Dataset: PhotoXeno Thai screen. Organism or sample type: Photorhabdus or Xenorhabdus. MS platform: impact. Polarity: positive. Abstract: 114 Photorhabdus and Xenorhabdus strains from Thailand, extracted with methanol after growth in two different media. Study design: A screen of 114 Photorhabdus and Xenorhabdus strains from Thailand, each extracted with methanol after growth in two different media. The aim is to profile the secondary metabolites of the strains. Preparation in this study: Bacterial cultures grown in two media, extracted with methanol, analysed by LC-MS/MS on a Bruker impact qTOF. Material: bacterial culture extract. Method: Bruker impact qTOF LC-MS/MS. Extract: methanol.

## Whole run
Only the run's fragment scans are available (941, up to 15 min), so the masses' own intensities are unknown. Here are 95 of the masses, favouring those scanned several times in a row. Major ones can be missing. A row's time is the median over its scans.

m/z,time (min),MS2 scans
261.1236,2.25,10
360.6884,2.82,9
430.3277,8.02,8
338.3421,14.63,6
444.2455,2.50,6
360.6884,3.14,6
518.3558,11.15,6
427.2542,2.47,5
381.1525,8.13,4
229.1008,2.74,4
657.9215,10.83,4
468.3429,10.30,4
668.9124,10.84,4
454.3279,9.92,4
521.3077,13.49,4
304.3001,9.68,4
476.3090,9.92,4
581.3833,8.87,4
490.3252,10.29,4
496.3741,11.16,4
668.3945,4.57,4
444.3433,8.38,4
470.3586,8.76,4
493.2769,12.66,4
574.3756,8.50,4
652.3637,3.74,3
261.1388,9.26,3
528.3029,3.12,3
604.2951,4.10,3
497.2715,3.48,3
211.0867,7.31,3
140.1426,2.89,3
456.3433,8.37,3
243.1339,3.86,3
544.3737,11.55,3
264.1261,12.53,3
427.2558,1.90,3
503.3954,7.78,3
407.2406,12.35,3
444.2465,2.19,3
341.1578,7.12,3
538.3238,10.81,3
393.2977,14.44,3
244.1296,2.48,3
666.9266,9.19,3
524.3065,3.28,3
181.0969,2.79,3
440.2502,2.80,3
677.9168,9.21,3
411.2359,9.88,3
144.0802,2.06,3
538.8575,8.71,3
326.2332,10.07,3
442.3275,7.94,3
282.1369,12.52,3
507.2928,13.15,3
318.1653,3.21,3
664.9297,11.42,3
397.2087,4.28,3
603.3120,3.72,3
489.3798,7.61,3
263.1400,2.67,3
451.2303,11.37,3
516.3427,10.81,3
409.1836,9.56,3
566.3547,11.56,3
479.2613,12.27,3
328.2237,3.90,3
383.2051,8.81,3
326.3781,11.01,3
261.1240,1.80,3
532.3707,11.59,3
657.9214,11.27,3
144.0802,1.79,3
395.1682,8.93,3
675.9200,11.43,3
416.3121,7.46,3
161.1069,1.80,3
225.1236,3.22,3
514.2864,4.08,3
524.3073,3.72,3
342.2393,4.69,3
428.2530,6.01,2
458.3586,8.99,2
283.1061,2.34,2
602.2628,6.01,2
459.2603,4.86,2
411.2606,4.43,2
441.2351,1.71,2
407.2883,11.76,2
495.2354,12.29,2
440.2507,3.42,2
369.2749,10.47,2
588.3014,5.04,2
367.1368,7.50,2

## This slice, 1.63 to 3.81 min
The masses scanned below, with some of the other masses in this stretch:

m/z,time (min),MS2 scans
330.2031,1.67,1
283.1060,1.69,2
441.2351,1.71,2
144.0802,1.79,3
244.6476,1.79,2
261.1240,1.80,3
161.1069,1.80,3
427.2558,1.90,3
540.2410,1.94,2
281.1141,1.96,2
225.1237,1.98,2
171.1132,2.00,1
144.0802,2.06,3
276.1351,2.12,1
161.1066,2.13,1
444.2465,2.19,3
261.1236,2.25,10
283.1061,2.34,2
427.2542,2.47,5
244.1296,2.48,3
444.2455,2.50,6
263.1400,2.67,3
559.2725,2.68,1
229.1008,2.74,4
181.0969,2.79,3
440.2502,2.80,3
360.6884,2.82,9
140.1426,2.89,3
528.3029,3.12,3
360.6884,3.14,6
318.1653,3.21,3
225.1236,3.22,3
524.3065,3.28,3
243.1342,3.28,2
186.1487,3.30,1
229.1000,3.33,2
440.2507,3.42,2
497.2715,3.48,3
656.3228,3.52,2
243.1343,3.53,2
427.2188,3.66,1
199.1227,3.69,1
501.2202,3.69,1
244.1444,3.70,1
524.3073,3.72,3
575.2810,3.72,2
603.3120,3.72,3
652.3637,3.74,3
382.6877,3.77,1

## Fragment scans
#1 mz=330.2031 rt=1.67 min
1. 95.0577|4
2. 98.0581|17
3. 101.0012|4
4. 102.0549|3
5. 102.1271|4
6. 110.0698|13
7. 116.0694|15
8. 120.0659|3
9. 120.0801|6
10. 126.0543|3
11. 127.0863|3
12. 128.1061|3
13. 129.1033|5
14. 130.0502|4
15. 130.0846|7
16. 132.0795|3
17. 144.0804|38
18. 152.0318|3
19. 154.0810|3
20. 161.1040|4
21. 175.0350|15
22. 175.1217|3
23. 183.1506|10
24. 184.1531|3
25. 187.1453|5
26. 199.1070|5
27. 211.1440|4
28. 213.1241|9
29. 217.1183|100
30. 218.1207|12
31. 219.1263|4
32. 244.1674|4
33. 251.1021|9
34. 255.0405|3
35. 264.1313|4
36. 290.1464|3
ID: Best ion formula, uncertain: C15H28N3O5+. A better scan would help confirm this. (p = 0.70).
Annotated peaks: 98.0581 C5H8NO+ | 110.0698 C5H8N3+ | 116.0694 C5H10NO2+ | 130.0502 C5H8NO3+ | 130.0846 C6H12NO2+ | 144.0804 C10H10N+ | 175.0350 C5H7N2O5+ | 187.1453 C14H19+ | 199.1070 C9H15N2O3+ | 211.1440 C11H19N2O2+ | 264.1313 C13H18N3O3+

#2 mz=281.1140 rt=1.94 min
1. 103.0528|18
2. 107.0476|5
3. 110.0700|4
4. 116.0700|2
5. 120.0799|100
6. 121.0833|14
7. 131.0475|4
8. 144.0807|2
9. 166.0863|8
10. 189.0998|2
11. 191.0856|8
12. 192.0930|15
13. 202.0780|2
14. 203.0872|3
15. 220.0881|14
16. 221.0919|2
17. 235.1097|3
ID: C13H17N2O5+; most likely C13H16N2O5 as [M+H]+. No structure assigned. (p = 0.99).
Annotated peaks: 103.0528 C8H7+ | 107.0476 C7H7O+ | 131.0475 C9H7O+ | 166.0863 C9H12NO2+

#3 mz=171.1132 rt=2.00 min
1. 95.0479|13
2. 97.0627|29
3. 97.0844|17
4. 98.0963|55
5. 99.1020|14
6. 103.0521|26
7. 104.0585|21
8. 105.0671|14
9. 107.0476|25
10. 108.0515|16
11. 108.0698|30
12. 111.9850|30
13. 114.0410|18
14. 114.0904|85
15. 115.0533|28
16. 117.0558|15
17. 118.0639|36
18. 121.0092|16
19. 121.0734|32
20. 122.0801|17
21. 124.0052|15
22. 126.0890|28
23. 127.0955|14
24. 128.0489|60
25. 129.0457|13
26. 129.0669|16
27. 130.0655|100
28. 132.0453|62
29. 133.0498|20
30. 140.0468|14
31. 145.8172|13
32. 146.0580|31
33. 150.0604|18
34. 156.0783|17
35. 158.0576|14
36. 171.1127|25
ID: Best ion formula, uncertain: C8H15N2O2+. A better scan would help confirm this. Much of the strong signal is not assigned to this ion.

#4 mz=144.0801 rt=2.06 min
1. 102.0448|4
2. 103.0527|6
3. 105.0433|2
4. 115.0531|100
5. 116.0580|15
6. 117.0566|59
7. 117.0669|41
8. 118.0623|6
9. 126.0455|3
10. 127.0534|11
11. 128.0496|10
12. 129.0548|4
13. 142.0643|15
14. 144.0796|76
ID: Ion formula C10H10N+; adduct and structure open. (p = 0.98). Class: Indoles and derivatives.
Annotated peaks: 103.0527 C8H7+ (C2H3N lost) | 115.0531 C9H7+ (CH3N lost) | 127.0534 C10H7+ (NH3 lost) | 128.0496 C9H6N+ (CH4 lost) | 144.0796 precursor

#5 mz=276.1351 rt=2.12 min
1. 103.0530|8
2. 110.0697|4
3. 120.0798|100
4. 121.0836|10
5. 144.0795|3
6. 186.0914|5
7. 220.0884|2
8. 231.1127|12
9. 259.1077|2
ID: [M+H]+ of C14H17N3O3; a weak lead is Cyclo(S-Phe-S-Gln), NC(=O)CCC1NC(=O)C(Cc2ccccc2)NC1=O or something close to it. (p = 0.65). Class: Carboxylic acids and derivatives.
Annotated peaks: 103.0530 C8H7+ | 186.0914 C12H12NO+ (C2H6N2O2 lost) | 231.1127 C13H15N2O2+ (CH3NO lost)

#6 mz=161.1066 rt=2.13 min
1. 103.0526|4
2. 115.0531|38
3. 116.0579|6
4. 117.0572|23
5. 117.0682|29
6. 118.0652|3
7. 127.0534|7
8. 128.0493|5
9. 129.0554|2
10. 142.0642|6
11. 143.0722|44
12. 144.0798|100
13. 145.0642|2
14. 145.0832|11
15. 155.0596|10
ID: [M+H]+ of C10H12N2, probably Tryptamine, NCCc1c[nH]c2ccccc12. (p = 0.83). Class: Indoles and derivatives.
Annotated peaks: 115.0531 C9H7+ (CH6N2 lost) | 117.0682 C9H9+ (CH4N2 lost) | 144.0798 C10H10N+ (NH3 lost)
Candidates for C10H12N2 [M+H]+, with the chance of each: Tryptamine, NCCc1c[nH]c2ccccc12 83% | other 17%

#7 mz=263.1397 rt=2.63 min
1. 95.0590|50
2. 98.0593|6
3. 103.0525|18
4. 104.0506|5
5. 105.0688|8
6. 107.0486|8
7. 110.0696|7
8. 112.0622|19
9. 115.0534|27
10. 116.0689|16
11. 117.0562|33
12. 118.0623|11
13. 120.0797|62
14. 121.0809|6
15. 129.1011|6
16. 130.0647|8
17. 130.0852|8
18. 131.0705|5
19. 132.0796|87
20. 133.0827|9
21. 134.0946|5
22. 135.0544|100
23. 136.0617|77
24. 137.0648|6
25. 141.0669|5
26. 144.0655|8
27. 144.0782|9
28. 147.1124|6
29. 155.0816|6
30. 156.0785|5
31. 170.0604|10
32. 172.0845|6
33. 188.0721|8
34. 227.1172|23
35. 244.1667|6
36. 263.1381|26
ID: Precursor loses 2 H2O to 227.1172. Candidate ion formulas, none certain: C11H23N2O3S+ 0.75; C14H19N2O3+ 0.25. The first would be C11H22N2O3S as [M+H]+. Assuming C11H23N2O3S+: fragment formulas: 227.1172 C11H19N2OS+, 188.0721 C8H14NO2S+, 170.0604 C8H12NOS+, 155.0816 C7H11N2O2+, 147.1124 C6H15N2O2+, 144.0782 C10H10N+, 144.0655 C6H10NO3+, 141.0669 C11H9+, 135.0544 C7H7N2O+, 134.0946 C9H12N+, 132.0796 C9H10N+, 131.0705 C6H11O3+, 130.0852 C6H12NO2+, 130.0647 C9H8N+, 116.0689 C5H10NO2+, 115.0534 C9H7+, 107.0486 C7H7O+, 105.0688 C8H9+, 103.0525 C8H7+, 98.0593 C5H8NO+, 95.0590 C5H7N2+.

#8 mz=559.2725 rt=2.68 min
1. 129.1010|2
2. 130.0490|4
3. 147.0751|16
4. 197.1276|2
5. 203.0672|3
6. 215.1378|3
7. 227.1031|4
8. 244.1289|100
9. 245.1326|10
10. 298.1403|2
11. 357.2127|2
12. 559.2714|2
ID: Ion formula C23H39N6O10+; adduct and structure open. (p = 0.99). Class: Polypeptides.
Annotated peaks: 130.0490 C5H8NO3+ | 147.0751 C5H11N2O3+ | 559.2714 precursor

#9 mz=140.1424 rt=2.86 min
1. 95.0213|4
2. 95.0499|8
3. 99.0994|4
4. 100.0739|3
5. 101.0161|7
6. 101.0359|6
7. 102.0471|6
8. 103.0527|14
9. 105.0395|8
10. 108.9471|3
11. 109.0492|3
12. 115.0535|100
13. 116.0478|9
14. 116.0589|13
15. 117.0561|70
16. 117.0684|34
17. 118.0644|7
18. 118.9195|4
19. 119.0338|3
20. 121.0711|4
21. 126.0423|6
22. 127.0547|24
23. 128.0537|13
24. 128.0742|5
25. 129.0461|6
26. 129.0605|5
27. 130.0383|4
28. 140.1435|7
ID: Best ion formula, uncertain: C9H18N+. Much of the strong signal is not assigned to this ion.

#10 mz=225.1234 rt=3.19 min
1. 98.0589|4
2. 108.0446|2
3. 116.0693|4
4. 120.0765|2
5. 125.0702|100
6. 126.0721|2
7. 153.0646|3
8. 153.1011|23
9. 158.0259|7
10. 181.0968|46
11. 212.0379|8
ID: Ion formula C11H17N2O3+; adduct and structure open. (p = 0.99).
Annotated peaks: 98.0589 C5H8NO+ | 125.0702 C6H9N2O+ | 153.1011 C8H13N2O+ (C3H4O2 lost) | 181.0968 C9H13N2O2+ (C2H4O lost)

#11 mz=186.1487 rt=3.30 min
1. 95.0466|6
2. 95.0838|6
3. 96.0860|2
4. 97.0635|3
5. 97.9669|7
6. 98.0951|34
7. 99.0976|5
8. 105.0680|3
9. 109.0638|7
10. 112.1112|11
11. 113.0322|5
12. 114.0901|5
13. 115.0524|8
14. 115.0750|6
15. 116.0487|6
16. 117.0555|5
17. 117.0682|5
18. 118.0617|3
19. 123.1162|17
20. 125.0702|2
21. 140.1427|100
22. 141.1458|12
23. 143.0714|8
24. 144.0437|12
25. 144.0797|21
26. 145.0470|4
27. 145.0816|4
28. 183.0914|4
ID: C10H20NO2+; most likely C10H19NO2 as [M+H]+. No structure assigned. (p = 0.90). Class: Carboxylic acids and derivatives.
Annotated peaks: 95.0466 C6H7O+ | 95.0838 C7H11+ (C3H9NO2 lost) | 98.0951 C6H12N+ (C4H8O2 lost) | 109.0638 C7H9O+ | 112.1112 C7H14N+ (C3H6O2 lost) | 114.0901 C6H12NO+ (C4H8O lost) | 115.0750 C6H11O2+ (C4H9N lost) | 123.1162 C9H15+ (CH5NO2 lost) | 140.1427 C9H18N+ (CH2O2 lost)

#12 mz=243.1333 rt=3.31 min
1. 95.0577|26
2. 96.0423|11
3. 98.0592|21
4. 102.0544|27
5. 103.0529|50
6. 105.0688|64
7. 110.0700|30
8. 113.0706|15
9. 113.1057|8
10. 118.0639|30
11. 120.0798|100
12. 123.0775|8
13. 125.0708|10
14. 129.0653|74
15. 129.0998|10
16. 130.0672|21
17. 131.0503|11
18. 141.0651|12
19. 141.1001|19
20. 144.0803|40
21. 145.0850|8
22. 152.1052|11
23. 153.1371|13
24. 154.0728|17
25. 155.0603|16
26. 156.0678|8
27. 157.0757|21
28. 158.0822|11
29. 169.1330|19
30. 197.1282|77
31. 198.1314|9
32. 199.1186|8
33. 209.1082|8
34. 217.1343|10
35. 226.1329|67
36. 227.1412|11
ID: C11H19N2O4+; most likely C11H18N2O4 as [M+H]+. No structure assigned. (p = 0.91).
Annotated peaks: 95.0577 C5H7N2+ | 96.0423 C5H6NO+ | 98.0592 C5H8NO+ | 102.0544 C4H8NO2+ | 103.0529 C8H7+ | 105.0688 C8H9+ | 113.0706 C5H9N2O+ | 113.1057 C6H13N2+ | 118.0639 C8H8N+ | 125.0708 C6H9N2O+ | 129.0653 C5H9N2O2+ | 141.0651 C6H9N2O2+ | 141.1001 C7H13N2O+ | 144.0803 C10H10N+ | 152.1052 C9H14NO+ (C2H5NO3 lost) | 153.1371 C9H17N2+ (C2H2O4 lost) | 155.0603 C10H7N2+ | 157.0757 C10H9N2+ | 169.1330 C9H17N2O+ (C2H2O3 lost) | 197.1282 C10H17N2O2+ (CH2O2 lost)

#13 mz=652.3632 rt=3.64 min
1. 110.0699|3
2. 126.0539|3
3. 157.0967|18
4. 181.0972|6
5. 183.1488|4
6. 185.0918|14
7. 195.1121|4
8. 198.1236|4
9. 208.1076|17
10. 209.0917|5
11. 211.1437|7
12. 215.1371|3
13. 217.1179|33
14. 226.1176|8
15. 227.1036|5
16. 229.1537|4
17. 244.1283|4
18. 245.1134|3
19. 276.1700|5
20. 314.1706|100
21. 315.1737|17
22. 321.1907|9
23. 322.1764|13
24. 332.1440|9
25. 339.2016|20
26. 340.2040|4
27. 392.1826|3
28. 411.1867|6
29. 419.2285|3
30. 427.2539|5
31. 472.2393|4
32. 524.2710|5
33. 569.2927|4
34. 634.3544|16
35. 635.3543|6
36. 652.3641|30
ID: C30H50N7O9+; most likely C30H49N7O9 as [M+H]+. No structure assigned. (p = 0.98). Class: Polypeptides.
Annotated peaks: 157.0967 C7H13N2O2+ | 181.0972 C9H13N2O2+ | 183.1488 C10H19N2O+ | 185.0918 C8H13N2O3+ | 208.1076 C10H14N3O2+ | 209.0917 C10H13N2O3+ | 211.1437 C11H19N2O2+ | 226.1176 C10H16N3O3+ | 411.1867 C18H27N4O7+ | 634.3544 C30H48N7O8+ (H2O lost) | 652.3641 precursor

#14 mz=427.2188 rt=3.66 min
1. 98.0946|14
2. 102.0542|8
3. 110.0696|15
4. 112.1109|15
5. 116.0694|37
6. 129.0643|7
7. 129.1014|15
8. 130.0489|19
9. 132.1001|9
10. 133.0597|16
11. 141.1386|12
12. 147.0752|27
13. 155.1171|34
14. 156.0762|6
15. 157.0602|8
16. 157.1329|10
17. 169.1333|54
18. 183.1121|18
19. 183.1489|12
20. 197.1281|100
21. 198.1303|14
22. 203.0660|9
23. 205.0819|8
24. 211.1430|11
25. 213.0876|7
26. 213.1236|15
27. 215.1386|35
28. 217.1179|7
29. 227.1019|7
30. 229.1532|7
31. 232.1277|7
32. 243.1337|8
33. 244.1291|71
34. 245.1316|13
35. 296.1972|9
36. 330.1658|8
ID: Best ion formula, uncertain: C19H31N4O7+. (p = 0.82).
Annotated peaks: 98.0946 C6H12N+ | 102.0542 C4H8NO2+ | 110.0696 C5H8N3+ | 112.1109 C7H14N+ | 116.0694 C5H10NO2+ | 129.0643 C5H9N2O2+ | 130.0489 C5H8NO3+ | 132.1001 C6H14NO2+ | 133.0597 C4H9N2O3+ | 141.1386 C8H17N2+ | 147.0752 C5H11N2O3+ | 155.1171 C8H15N2O+ | 156.0762 C6H10N3O2+ | 157.0602 C6H9N2O3+ | 157.1329 C8H17N2O+ | 169.1333 C9H17N2O+ | 183.1121 C9H15N2O2+ | 183.1489 C10H19N2O+ | 197.1281 C10H17N2O2+ | 203.0660 C7H11N2O5+ | 211.1430 C11H19N2O2+ | 215.1386 C10H19N2O3+ | 217.1179 C9H17N2O4+ | 227.1019 C10H15N2O4+ | 229.1532 C11H21N2O3+ | 232.1277 C9H18N3O4+

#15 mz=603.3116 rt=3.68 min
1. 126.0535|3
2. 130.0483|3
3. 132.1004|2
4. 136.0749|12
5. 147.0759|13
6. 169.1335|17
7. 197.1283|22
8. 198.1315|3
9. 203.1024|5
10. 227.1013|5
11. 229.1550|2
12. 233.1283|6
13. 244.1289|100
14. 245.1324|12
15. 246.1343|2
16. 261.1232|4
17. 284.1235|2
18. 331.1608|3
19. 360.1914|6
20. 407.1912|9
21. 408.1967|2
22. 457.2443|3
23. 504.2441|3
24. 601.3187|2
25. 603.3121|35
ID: [M+H]+ of C29H42N6O8; probably CC(C)C(N)C(=O)N1CCCC1C(=O)NC(Cc1ccc(O)cc1)C(=O)N1CCCC1C(=O)NC(CCC(N)=O)C(=O)O or a near isomer. (p = 0.76). Class: Polypeptides.
Annotated peaks: 136.0749 C8H10NO+ | 147.0759 C5H11N2O3+ | 169.1335 C9H17N2O+ | 197.1283 C10H17N2O2+ | 603.3121 precursor

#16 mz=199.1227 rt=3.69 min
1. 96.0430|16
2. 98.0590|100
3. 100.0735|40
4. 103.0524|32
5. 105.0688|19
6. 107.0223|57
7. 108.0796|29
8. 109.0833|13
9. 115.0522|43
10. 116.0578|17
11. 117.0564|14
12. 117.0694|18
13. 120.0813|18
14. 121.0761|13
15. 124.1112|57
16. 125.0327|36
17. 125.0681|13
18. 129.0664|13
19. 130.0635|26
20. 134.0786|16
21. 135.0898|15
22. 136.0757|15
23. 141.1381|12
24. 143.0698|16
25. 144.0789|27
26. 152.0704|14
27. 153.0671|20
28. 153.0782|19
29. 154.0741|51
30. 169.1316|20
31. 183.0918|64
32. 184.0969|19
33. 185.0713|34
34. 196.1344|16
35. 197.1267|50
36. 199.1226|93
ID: Precursor loses C6H6 to 121.0761.

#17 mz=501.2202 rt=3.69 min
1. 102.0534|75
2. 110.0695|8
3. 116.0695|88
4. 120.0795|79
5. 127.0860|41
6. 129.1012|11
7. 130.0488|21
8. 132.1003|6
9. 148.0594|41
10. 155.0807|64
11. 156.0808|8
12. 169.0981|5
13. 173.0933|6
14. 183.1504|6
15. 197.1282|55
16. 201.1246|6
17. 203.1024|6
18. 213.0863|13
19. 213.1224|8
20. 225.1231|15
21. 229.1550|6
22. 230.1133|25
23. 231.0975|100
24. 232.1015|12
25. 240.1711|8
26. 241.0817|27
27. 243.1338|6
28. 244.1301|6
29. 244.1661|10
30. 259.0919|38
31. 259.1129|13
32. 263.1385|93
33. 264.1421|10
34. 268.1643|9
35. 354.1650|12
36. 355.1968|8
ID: C21H33N4O10+; most likely C21H32N4O10 as [M+H]+. No structure assigned. (p = 0.81). Class: Polypeptides. A better scan would help confirm this.
Annotated peaks: 102.0534 C4H8NO2+ | 110.0695 C5H8N3+ | 116.0695 C5H10NO2+ | 127.0860 C6H11N2O+ | 130.0488 C5H8NO3+ | 132.1003 C6H14NO2+ | 148.0594 C5H10NO4+ | 155.0807 C7H11N2O2+ | 156.0808 C11H10N+ | 169.0981 C13H13+ | 197.1282 C10H17N2O2+ | 201.1246 C14H17O+ | 203.1024 C8H15N2O4+ | 213.0863 C9H13N2O4+ | 213.1224 C10H17N2O3+ | 268.1643 C13H22N3O3+ | 354.1650 C16H24N3O6+
Candidates for C21H32N4O10 [M+H]+, with the chance of each: CC(C)CC(NC(=O)C1CCC(=O)N1)C(=O)NC(CCC(=O)O)C(=O)NC(CCC(=O)O)C(=O)O (in silico) 7% | CCC(C)C(NC(=O)C1CCC(=O)N1)C(=O)NC(CCC(=O)O)C(=O)NC(CCC(=O)O)C(=O)O (in silico) 6% | other 87%

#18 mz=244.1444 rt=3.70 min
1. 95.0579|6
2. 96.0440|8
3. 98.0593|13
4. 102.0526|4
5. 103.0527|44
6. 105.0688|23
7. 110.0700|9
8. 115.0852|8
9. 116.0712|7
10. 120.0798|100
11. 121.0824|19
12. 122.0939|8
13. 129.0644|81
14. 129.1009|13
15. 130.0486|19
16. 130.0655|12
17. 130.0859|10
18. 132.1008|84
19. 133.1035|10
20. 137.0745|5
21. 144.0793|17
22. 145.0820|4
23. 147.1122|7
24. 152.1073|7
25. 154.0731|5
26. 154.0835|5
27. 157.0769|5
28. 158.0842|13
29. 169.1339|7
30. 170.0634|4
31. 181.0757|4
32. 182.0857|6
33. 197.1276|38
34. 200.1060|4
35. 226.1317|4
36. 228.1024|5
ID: Small ions: 152.1073 C9H14NO+, 115.0852 C5H11N2O+.

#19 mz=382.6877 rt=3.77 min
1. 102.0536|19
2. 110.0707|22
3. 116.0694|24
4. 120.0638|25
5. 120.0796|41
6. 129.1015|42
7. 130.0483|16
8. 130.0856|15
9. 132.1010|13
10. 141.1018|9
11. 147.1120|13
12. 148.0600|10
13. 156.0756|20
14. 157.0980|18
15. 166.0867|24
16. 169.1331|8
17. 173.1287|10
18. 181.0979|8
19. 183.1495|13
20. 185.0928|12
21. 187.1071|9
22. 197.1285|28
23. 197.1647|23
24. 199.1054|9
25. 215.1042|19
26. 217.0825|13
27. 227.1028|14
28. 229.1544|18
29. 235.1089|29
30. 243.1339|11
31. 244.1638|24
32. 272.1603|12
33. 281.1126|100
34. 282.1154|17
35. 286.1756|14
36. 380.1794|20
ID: Small ions: 120.0638 C4H10NO3+, 116.0694 C5H10NO2+, 102.0536 C4H8NO2+.

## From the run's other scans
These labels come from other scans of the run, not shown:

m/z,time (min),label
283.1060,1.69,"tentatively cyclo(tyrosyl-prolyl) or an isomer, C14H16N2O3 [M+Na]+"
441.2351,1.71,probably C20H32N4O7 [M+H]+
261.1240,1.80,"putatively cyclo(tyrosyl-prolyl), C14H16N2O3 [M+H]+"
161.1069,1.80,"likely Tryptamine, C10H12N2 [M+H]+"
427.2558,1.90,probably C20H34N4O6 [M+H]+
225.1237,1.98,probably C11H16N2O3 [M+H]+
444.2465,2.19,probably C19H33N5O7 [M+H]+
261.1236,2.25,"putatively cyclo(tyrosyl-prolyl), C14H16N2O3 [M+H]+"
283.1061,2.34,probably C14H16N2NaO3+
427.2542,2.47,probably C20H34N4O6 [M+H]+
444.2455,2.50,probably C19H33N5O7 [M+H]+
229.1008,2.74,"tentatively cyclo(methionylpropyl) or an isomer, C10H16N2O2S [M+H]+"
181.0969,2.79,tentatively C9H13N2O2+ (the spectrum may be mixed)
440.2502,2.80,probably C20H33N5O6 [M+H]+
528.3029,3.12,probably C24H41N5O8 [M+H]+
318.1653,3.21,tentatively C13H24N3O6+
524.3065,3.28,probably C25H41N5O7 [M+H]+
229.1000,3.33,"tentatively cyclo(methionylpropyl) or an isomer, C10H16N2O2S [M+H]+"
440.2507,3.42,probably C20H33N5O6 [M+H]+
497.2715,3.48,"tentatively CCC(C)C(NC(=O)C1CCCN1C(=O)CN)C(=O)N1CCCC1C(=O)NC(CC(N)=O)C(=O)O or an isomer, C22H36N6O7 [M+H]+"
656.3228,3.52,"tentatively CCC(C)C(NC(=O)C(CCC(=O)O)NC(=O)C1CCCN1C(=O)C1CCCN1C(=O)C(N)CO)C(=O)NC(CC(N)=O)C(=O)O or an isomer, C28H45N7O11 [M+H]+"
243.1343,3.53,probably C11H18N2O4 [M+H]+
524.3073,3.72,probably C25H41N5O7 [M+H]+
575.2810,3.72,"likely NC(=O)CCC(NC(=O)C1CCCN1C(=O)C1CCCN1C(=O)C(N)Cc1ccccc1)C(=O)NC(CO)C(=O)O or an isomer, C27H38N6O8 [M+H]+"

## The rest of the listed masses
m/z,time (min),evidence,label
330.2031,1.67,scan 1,tentatively C15H28N3O5+
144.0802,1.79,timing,probably [M+H-NH3]+ of the molecule that gives 161.1069 (likely Tryptamine)
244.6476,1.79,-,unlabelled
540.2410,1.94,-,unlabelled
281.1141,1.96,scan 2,probably C13H16N2O5 [M+H]+
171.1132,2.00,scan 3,tentatively C8H15N2O2+ (the spectrum may be mixed)
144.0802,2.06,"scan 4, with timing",probably [M+H-NH3]+ of the molecule that gives 161.1066 (likely Tryptamine)
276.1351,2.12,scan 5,"tentatively Cyclo(S-Phe-S-Gln) or an isomer, C14H17N3O3 [M+H]+"
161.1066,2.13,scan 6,"likely Tryptamine, C10H12N2 [M+H]+"
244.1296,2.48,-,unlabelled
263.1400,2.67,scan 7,unlabelled
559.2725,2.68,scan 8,C23H39N6O10+
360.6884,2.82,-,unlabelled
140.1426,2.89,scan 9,tentatively C9H18N+ (the spectrum may be mixed)
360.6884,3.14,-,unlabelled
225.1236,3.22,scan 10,C11H17N2O3+
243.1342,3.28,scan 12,probably C11H18N2O4 [M+H]+
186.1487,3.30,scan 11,probably C10H19NO2 [M+H]+
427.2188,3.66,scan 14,tentatively C19H31N4O7+
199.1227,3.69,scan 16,unlabelled
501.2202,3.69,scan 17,probably C21H32N4O10 [M+H]+
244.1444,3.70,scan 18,unlabelled
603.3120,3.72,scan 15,"likely CC(C)C(N)C(=O)N1CCCC1C(=O)NC(Cc1ccc(O)cc1)C(=O)N1CCCC1C(=O)NC(CCC(N)=O)C(=O)O or an isomer, C29H42N6O8 [M+H]+"
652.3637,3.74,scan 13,probably C30H49N7O9 [M+H]+
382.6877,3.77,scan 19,unlabelled

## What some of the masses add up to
- At 1.80 min, 2 masses probably come from one molecule, likely Tryptamine (C10H12N2): 161.1069 [M+H]+ and 144.0802 [M+H-NH3]+.
- At 2.13 min, 2 masses probably come from one molecule, likely Tryptamine (C10H12N2): 161.1066 [M+H]+ and 144.0802 [M+H-NH3]+.